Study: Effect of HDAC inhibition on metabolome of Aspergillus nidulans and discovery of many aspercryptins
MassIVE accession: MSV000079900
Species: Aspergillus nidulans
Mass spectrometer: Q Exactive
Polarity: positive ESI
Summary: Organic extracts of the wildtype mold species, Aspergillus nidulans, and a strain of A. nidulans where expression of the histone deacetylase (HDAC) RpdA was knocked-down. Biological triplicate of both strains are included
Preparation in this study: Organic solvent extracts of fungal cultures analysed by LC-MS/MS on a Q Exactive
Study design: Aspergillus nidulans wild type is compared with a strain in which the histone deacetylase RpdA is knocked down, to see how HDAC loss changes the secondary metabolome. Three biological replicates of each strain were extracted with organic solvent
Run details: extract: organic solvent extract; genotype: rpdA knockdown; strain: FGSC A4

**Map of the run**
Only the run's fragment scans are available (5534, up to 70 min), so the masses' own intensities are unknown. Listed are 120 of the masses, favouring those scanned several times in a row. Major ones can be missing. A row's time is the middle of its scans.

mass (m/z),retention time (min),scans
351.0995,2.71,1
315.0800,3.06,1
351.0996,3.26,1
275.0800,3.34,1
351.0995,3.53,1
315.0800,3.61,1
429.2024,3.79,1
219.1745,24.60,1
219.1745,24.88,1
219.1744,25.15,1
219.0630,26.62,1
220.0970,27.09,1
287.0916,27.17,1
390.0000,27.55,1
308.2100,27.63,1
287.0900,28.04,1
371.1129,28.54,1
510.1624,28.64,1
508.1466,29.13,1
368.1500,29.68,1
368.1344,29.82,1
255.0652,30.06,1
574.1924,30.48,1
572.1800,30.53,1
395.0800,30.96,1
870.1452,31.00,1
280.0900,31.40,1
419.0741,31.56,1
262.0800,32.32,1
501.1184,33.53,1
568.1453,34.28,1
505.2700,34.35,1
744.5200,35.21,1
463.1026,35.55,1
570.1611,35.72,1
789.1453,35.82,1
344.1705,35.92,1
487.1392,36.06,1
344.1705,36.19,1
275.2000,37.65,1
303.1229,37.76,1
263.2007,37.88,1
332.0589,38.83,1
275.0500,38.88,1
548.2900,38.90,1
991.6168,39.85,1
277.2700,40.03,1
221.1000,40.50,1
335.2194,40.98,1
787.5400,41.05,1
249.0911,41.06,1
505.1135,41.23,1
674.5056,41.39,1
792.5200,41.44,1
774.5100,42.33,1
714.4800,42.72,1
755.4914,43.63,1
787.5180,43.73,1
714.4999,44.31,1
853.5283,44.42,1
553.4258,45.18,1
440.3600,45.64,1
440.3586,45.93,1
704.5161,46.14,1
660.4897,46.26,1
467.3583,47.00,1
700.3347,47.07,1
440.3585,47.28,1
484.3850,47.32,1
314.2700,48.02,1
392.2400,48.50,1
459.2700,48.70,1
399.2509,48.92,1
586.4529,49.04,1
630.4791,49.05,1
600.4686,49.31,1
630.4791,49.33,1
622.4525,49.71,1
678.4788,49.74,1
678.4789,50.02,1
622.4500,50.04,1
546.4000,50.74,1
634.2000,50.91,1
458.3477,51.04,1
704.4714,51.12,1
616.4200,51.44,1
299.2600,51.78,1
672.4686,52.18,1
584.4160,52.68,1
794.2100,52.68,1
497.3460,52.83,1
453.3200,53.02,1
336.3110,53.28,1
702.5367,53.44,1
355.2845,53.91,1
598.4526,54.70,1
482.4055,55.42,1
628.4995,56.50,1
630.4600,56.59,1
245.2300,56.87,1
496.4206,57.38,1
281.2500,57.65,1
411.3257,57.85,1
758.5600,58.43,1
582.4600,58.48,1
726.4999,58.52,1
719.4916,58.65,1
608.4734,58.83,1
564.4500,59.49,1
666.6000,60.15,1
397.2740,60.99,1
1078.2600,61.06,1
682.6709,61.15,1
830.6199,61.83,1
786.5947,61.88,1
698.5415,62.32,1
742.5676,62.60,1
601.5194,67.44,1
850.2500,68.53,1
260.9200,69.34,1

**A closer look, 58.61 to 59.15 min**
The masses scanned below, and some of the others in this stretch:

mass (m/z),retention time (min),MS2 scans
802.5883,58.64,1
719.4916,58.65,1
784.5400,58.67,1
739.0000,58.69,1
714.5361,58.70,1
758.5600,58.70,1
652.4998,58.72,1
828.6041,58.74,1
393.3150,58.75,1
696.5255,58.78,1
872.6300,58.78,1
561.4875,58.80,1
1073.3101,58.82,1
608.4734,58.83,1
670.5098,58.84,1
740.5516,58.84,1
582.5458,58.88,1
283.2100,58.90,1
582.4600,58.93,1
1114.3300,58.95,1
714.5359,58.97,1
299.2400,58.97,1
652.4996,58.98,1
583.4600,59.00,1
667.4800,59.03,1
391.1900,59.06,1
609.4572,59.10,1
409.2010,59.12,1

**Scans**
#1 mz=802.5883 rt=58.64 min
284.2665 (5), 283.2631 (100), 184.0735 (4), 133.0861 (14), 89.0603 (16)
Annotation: Assigned ions: 283.2631 C18H35O2+, 133.0861 C6H13O3+, 89.0603 C4H9O2+. [M+NH4]+ of C40H80O14; probably CCCCCCCCCCCCCCCC(=O)OCCOCCOCCOCCOCCOCCOCCOCCOCCOCCOCCOCCO or a near isomer. Confidence 0.72.

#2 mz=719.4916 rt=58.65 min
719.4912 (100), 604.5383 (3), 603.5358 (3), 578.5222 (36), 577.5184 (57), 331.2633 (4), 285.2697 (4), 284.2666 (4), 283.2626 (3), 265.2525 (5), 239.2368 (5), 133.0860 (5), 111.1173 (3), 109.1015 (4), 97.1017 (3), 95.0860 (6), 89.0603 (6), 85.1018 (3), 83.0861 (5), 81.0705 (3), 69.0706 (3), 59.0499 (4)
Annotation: [M+Na]+ of C36H72O12; a weak lead is CCCCCCCCCCCCCCCC(=O)OCCOCCOCCOCCOCCOCCOCCOCCOCCOCCO or something close to it. Another ion of the same compound would help confirm this. Confidence 0.66.

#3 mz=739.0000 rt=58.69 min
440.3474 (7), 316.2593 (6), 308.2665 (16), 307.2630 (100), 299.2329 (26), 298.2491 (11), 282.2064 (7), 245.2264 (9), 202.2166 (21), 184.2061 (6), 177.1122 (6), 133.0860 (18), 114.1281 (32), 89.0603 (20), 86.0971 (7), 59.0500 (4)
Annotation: Fragments with one fitting formula: 114.1281 C7H16N+, 89.0603 C4H9O2+, 86.0971 C5H12N+. Possible markers: 89.0603 (polyethylene glycol unit). No confident formula. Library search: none.

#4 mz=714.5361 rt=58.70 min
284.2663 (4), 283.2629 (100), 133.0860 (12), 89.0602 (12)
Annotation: Appears at about the same time as scan 2, and the two masses fit one molecule, C36H72O12, as [M+Na]+ there and [M+NH4]+ here. Assigned product ions: 283.2629 C18H35O2+, 133.0860 C6H13O3+, 89.0602 C4H9O2+. [M+NH4]+ of C36H72O12; probably CCCCCCCCCCCCCCCC(=O)OCCOCCOCCOCCOCCOCCOCCOCCOCCOCCO or a near isomer. Confidence 0.74. Likely class: Fatty Acyls.

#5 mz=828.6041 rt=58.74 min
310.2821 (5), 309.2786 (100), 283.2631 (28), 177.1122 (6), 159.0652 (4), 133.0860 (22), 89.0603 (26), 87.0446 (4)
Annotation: Peaks explained: 309.2786 C20H37O2+, 283.2631 C18H35O2+, 177.1122 C8H17O4+, 159.0652 C7H11O4+, 133.0860 C6H13O3+, 89.0603 C4H9O2+. [M+NH4]+ of C42H82O14; a weak lead is CCCCCCCCC=CCCCCCCCC(=O)OCCOCCOCCOCCOCCOCCOCCOCCOCCOCCOCCOCCO or something close to it. Confidence 0.66.

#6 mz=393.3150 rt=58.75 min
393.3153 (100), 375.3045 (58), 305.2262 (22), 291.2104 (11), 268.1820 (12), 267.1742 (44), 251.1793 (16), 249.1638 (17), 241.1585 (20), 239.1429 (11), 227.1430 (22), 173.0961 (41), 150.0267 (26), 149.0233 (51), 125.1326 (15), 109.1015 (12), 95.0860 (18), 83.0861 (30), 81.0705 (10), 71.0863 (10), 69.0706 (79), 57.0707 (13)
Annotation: Assigned ions: 375.3045 C28H39+, 267.1742 C19H23O+, 69.0706 C5H9+. Composition C28H41O+; not identified further. Confidence 0.96. Likely class: Steroids and steroid derivatives.

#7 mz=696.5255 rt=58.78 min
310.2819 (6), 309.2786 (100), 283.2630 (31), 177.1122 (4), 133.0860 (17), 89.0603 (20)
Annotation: Fragment formulas: 309.2786 C20H37O2+, 283.2630 C18H35O2+, 133.0860 C6H13O3+, 89.0603 C4H9O2+. [M+NH4]+ of C36H70O11; a weak lead is CCCCCCCCC=CCCCCCCCC(=O)OCCOCCOCCOCCOCCOCCOCCOCCOCCO or something close to it. Confidence 0.62.

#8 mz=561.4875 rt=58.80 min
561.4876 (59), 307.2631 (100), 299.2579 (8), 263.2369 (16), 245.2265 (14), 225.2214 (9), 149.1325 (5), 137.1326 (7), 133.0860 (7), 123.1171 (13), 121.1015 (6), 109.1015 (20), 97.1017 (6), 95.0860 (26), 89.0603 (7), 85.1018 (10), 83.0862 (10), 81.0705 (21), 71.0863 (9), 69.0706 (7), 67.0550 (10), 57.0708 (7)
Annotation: Best ion formula, uncertain: C36H65O4+.

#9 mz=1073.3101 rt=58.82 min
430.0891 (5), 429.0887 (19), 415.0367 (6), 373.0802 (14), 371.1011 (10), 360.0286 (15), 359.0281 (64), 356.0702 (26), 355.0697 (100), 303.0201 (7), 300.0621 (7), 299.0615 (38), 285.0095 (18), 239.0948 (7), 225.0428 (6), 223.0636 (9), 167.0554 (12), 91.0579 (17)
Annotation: Reads as siloxane background ion. Confidence 0.95.

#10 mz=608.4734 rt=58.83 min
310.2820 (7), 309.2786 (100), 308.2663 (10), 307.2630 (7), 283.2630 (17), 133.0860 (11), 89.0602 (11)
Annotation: Assigned ions: 309.2786 C20H37O2+, 307.2630 C20H35O2+, 283.2630 C18H35O2+. C32H66NO9+; most likely C32H62O9 as [M+NH4]+. No structure assigned. Confidence 0.92.
Ranked candidates for C32H62O9 [M+NH4]+:
  CCCCCCCCC=CCCCCCCCC(=O)OCCOCCOCCOCCOCCOCCOCCO (in silico): 0.19
  none of these: 0.81

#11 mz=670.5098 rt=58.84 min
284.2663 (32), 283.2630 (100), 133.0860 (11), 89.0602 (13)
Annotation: Assigned ions: 283.2630 C18H35O2+, 133.0860 C6H13O3+, 89.0602 C4H9O2+. C34H72NO11+; most likely C34H68O11 as [M+NH4]+. No structure assigned. Confidence 0.98. Likely class: Fatty Acyls.
Ranked candidates for C34H68O11 [M+NH4]+:
  CCCCCCCCCCCCCCCC(=O)OCCOCCOCCOCCOCCOCCOCCOCCOCCO: 0.58
  none of these: 0.42

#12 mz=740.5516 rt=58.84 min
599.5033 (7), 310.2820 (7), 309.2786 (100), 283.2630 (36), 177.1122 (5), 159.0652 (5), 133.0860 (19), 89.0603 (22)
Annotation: Peaks explained: 309.2786 C20H37O2+, 283.2630 C18H35O2+. C38H78NO12+; most likely C38H74O12 as [M+NH4]+. No structure assigned. Confidence 0.96.
Ranked candidates for C38H74O12 [M+NH4]+:
  CCCCCCCCC=CCCCCCCCC(=O)OCCOCCOCCOCCOCCOCCOCCOCCOCCOCCO (in silico): 0.22
  none of these: 0.78

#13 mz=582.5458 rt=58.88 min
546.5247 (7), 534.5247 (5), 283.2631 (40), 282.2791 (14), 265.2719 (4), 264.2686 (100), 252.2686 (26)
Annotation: Assigned product ions: 283.2631 C18H35O2+, 264.2686 C18H34N+, 252.2686 C17H34N+. Likely the lipid Cer 36:1;O3 (C36H71NO4, [M+H]+). Confidence 0.89.

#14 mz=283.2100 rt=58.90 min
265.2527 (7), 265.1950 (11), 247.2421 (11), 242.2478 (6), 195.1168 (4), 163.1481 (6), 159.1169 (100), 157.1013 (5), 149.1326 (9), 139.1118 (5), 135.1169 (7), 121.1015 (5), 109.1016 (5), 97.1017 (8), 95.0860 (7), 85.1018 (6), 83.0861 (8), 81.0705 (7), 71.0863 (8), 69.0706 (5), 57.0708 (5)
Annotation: Fragments with one fitting formula: 149.1326 C11H17+, 97.1017 C7H13+, 95.0860 C7H11+, 83.0861 C6H11+, 71.0863 C5H11+. No confident formula. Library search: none.

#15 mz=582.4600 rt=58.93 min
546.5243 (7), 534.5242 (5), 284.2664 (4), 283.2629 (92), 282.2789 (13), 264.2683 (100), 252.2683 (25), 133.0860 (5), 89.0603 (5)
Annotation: Fragments with one fitting formula: 89.0603 C4H9O2+. Tentative formulas, best first: C30H64NO9+ 0.09. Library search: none.

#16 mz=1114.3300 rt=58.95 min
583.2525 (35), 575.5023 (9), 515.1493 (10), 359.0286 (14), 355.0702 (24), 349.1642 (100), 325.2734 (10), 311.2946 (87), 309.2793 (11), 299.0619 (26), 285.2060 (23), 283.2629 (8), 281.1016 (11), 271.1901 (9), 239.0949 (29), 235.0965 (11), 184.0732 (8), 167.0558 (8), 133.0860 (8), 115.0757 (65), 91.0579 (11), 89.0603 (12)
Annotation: Fragments with one fitting formula: 115.0757 C6H11O2+, 89.0603 C4H9O2+. No confident formula. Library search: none.

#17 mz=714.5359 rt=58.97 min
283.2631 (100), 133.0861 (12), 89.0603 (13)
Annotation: [M+NH4]+ of C36H72O12; probably CCCCCCCCCCCCCCCC(=O)OCCOCCOCCOCCOCCOCCOCCOCCOCCOCCO or a near isomer. Confidence 0.74.

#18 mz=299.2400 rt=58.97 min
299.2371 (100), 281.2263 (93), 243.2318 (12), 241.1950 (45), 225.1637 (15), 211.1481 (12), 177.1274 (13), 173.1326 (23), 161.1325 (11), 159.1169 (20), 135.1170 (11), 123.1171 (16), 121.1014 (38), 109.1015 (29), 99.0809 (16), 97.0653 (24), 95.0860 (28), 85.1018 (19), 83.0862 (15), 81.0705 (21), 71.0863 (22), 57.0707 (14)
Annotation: Best ion formula, uncertain: C21H31O+. Confidence 0.79.

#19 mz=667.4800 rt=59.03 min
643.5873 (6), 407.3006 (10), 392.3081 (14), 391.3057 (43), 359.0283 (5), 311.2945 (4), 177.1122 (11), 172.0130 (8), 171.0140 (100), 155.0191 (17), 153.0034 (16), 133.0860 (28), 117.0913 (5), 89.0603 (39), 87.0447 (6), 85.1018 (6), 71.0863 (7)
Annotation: Fragments with one fitting formula: 117.0913 C6H13O2+, 89.0603 C4H9O2+, 87.0447 C4H7O2+, 85.1018 C6H13+, 71.0863 C5H11+. Possible markers: 89.0603 (polyethylene glycol unit). No confident formula. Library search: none.

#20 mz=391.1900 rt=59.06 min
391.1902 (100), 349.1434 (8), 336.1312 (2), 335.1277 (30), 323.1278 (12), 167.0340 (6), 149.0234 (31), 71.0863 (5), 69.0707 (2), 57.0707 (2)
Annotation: Assigned product ions: 335.1277 C21H19O4+, 323.1278 C20H19O4+, 149.0234 C8H5O3+. Best ion formula, uncertain: C25H27O4+. Confidence 0.75.

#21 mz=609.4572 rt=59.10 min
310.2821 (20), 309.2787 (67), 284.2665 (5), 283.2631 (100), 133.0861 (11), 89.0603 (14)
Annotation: Tentative formulas, best first: C32H65O10+ 0.77. If right, neutral C32H64O10, [M+H]+. Assuming C32H65O10+: peaks explained: 309.2787 C20H37O2+, 283.2631 C18H35O2+, 133.0861 C6H13O3+, 89.0603 C4H9O2+. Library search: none.

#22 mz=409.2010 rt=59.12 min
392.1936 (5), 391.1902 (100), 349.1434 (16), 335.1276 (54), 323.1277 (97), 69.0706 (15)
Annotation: Fragment formulas: 391.1902 C25H27O4+, 349.1434 C22H21O4+, 335.1276 C21H19O4+, 323.1277 C20H19O4+. Composition C25H29O5+; not identified further. Confidence 0.98.

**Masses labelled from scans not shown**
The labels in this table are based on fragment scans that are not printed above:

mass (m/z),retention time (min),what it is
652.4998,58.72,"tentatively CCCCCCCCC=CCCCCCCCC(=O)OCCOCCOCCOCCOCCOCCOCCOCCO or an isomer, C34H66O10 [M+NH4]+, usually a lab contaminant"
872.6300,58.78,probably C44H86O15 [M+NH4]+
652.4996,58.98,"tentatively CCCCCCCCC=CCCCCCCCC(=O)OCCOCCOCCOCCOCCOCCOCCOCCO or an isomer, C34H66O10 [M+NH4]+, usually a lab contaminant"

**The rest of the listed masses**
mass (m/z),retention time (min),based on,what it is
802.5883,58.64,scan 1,"likely CCCCCCCCCCCCCCCC(=O)OCCOCCOCCOCCOCCOCCOCCOCCOCCOCCOCCOCCO or an isomer, C40H80O14 [M+NH4]+, usually a lab contaminant"
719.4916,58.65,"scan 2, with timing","probably [M+Na]+ of the molecule that gives 714.5361 (C36H72O12), usually a lab contaminant"
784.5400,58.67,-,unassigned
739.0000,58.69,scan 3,unassigned
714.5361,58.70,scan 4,"likely CCCCCCCCCCCCCCCC(=O)OCCOCCOCCOCCOCCOCCOCCOCCOCCOCCO or an isomer, C36H72O12 [M+NH4]+, usually a lab contaminant"
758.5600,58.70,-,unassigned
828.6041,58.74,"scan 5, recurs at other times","tentatively CCCCCCCCC=CCCCCCCCC(=O)OCCOCCOCCOCCOCCOCCOCCOCCOCCOCCOCCOCCO or an isomer, C42H82O14 [M+NH4]+, usually a lab contaminant (perhaps background, or a peak's tail)"
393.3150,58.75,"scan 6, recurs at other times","C28H41O+ (perhaps background, or a peak's tail)"
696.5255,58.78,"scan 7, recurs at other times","tentatively CCCCCCCCC=CCCCCCCCC(=O)OCCOCCOCCOCCOCCOCCOCCOCCOCCO or an isomer, C36H70O11 [M+NH4]+, usually a lab contaminant (perhaps background, or a peak's tail)"
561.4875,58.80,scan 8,tentatively C36H65O4+
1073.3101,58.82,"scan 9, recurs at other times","probably a siloxane background ion (perhaps background, or a peak's tail)"
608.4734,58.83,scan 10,probably C32H62O9 [M+NH4]+
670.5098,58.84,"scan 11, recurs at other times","probably C34H68O11 [M+NH4]+ (perhaps background, or a peak's tail)"
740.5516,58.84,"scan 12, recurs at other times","probably C38H74O12 [M+NH4]+ (perhaps background, or a peak's tail)"
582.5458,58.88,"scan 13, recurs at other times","likely Cer 36:1;O3, C36H71NO4 [M+H]+ (perhaps background, or a peak's tail)"
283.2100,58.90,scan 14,unassigned
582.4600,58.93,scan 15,unassigned
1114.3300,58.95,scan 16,unassigned
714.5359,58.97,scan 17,"likely CCCCCCCCCCCCCCCC(=O)OCCOCCOCCOCCOCCOCCOCCOCCOCCOCCO or an isomer, C36H72O12 [M+NH4]+, usually a lab contaminant"
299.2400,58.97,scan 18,tentatively C21H31O+
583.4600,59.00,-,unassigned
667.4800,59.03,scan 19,unassigned
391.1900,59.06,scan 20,tentatively C25H27O4+
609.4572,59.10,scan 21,unassigned
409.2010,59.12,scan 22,C25H29O5+

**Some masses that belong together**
- At 58.70 min, 2 masses probably come from one molecule, likely CCCCCCCCCCCCCCCC(=O)OCCOCCOCCOCCOCCOCCOCCOCCOCCOCCO or an isomer (C36H72O12), usually a lab contaminant: 714.5361 [M+NH4]+ and 719.4916 [M+Na]+.